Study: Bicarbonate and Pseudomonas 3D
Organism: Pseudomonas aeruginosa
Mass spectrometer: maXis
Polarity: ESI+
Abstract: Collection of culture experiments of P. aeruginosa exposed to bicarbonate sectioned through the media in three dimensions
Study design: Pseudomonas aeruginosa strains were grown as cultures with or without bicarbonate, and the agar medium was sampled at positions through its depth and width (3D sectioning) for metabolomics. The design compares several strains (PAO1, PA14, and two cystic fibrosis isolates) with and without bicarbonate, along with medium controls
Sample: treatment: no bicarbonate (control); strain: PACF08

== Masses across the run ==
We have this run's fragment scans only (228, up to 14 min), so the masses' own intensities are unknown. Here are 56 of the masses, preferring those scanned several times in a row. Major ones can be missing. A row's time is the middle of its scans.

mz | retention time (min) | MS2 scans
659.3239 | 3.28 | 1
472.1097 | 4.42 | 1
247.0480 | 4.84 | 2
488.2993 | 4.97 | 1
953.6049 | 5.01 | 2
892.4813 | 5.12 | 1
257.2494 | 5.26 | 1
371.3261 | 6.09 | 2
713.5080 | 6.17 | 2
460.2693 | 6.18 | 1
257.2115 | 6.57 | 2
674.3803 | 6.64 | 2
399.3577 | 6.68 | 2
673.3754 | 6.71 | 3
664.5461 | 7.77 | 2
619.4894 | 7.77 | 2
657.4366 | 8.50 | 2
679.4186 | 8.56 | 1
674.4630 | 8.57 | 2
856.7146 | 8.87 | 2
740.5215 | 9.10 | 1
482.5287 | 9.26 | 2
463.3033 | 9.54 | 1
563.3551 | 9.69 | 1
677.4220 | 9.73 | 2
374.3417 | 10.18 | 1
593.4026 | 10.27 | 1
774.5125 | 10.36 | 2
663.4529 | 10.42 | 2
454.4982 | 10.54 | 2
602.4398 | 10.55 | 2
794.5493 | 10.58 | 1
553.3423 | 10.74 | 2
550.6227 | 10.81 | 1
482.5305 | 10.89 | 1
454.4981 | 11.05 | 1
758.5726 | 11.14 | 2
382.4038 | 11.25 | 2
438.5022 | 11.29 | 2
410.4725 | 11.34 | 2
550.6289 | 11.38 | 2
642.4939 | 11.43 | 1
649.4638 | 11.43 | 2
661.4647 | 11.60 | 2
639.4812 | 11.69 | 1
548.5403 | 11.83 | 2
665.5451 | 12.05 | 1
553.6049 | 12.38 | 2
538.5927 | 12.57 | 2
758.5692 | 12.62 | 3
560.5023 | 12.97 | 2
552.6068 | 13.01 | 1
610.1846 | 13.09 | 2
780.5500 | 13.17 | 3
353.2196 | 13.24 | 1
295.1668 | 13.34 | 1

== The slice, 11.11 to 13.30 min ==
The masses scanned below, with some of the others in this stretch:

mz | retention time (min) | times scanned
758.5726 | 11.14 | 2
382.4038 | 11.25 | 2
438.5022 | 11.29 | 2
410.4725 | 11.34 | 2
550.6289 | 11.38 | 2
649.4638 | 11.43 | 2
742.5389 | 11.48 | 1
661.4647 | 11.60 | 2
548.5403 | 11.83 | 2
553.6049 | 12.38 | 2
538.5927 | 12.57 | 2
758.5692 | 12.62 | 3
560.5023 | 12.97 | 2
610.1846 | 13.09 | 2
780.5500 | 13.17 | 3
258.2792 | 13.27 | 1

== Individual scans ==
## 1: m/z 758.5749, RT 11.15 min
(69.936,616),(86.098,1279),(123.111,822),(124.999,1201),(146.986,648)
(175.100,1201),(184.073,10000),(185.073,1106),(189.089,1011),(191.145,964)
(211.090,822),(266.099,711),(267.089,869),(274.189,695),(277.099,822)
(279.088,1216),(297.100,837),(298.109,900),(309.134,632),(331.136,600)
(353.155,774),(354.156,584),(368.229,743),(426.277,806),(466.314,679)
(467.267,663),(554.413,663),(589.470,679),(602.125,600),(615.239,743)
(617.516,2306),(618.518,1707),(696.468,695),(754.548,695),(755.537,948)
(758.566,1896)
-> Likely the lipid PC 34:2 (C42H80NO8P, [M+H]+). This scan alone may not settle the call.
Peak formulas, by exact mass: 124.999 C2H6O4P+ | 175.100 C11H13NO+• | 184.073 C5H15NO4P+ | 426.277 C23H41NO4P+ | 554.413 C28H61NO7P+ | 617.516 C39H69O5+ | 618.518 C35H73NO5P+ | 758.566 C42H81NO8P+ (precursor)

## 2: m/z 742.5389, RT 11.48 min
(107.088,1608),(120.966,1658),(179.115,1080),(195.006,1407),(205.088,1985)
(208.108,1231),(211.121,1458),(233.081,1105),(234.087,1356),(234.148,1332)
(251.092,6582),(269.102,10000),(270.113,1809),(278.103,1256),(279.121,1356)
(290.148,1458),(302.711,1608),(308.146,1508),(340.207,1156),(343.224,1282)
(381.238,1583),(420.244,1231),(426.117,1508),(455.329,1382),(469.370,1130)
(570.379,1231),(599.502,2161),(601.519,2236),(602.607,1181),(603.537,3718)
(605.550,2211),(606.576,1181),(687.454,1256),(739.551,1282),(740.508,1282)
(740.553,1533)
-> Best ion formula, uncertain: C41H77NO8P+.
Peak formulas, by exact mass: 205.088 C15H11N+• | 208.108 C8H19NO3P+ | 211.121 C11H17NO3+• | 233.081 C13H13O4+ | 234.087 C9H17NO4P+ | 234.148 C14H20NO2+ | 251.092 C13H15O5+ | 270.113 C16H16NO3+ | 278.103 C14H16NO5+ | 279.121 C15H19O5+ | 340.207 C25H26N+ | 381.238 C18H38O6P+ | 455.329 C26H48O4P+ | 599.502 C39H67O4+ | 601.519 C39H69O4+ | 603.537 C39H71O4+ | 605.550 C39H73O4+

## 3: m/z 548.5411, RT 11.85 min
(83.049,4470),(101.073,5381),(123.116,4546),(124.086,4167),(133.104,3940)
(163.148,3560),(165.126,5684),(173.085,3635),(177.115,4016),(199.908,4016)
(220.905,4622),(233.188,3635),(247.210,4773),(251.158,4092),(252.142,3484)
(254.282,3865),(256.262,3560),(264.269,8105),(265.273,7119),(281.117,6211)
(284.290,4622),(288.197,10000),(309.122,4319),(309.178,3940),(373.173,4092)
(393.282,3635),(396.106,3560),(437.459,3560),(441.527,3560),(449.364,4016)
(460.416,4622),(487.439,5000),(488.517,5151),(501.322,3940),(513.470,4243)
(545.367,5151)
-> Lipid: Cer 18:1;O2/18:0 (C36H71NO3, [M+H-H2O]+). Double-bond positions are not determined.
Peak formulas, by exact mass: 83.049 C5H7O+ | 123.116 C9H15+ | 163.148 C12H19+ | 165.126 C11H17O+ | 233.188 C16H25O+ | 256.262 C16H34NO+ | 264.269 C18H34N+ | 488.517 C34H66N+

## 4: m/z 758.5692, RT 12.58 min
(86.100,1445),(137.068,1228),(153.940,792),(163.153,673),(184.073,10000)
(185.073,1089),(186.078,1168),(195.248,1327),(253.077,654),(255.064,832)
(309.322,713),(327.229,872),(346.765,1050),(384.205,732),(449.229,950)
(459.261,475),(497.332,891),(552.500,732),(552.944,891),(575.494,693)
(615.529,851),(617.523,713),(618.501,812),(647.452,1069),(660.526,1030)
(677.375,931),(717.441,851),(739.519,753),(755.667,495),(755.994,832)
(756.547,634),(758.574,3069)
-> Lipid: PC 34:2 (C42H80NO8P, [M+H]+). Only the total of carbons and double bonds is known.
Peak formulas, by exact mass: 184.073 C5H15NO4P+ | 449.229 C21H38O8P+ | 552.500 C34H66NO4+ | 617.523 C36H74O5P+ | 660.526 C37H75NO6P+ | 758.574 C42H81NO8P+ (precursor)

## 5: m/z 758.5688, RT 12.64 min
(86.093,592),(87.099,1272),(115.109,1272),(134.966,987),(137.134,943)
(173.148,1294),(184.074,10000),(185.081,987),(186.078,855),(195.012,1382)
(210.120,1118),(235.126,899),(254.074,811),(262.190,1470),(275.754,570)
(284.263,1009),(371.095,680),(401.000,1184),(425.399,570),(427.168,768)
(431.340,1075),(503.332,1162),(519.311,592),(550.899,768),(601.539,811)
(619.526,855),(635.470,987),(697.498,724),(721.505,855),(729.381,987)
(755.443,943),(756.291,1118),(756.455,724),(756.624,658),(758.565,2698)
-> Level 3: PC 34:2 | C42H80NO8P | [M+H]+.
Peak formulas, by exact mass: 184.074 C5H15NO4P+ | 185.081 C9H13O4+ | 425.399 C27H53O3+ | 431.340 C27H45NO3+• | 519.311 C26H48O8P+ | 619.526 C39H71O5+ | 758.565 C42H81NO8P+ (precursor)

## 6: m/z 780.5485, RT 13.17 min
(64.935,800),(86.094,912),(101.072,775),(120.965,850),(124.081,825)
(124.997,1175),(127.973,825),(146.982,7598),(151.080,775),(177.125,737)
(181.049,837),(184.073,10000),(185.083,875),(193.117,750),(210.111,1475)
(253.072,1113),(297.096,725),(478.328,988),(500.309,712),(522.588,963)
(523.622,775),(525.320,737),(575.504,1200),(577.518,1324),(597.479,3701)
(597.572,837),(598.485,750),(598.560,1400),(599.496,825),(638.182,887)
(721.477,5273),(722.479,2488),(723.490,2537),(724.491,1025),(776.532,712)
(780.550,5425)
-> Likely formula C44H78NO8P ([M+H]+, ion C44H79NO8P+).
Peak formulas, by exact mass: 181.049 C9H9O4+ | 184.073 C5H15NO4P+ | 210.111 C11H16NO3+ | 478.328 C24H49NO6P+ | 575.504 C37H67O4+ | 577.518 C37H69O4+ | 721.477 C41H70O8P+ | 723.490 C41H72O8P+ | 780.550 C44H79NO8P+ (precursor)

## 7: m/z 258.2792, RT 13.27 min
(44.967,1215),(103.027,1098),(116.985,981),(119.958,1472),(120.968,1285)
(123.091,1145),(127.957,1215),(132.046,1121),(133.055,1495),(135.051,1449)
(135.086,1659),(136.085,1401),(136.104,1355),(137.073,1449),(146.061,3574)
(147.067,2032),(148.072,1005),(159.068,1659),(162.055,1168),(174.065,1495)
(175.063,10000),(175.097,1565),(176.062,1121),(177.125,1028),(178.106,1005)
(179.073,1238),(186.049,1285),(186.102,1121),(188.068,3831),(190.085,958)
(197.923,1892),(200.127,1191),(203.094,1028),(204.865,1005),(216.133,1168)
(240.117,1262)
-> Best ion formula, uncertain: C16H36NO+. Some main peaks are unassigned, so the spectrum may be mixed.

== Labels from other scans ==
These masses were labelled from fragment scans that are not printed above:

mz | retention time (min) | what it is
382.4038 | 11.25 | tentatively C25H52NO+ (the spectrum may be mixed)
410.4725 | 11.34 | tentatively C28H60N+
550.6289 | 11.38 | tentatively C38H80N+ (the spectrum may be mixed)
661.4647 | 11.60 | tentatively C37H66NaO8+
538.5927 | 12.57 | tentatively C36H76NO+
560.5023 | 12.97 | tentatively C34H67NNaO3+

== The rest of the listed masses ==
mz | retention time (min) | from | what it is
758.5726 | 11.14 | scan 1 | likely PC 34:2, C42H80NO8P [M+H]+
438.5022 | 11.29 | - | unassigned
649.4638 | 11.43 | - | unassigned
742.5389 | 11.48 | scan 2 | tentatively C41H77NO8P+
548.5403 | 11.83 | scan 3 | Cer 18:1;O2/18:0, C36H71NO3 [M+H-H2O]+
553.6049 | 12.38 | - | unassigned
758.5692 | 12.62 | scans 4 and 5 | PC 34:2, C42H80NO8P [M+H]+
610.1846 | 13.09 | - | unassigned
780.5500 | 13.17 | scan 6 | probably C44H78NO8P [M+H]+
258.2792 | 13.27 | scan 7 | tentatively C16H36NO+ (the spectrum may be mixed)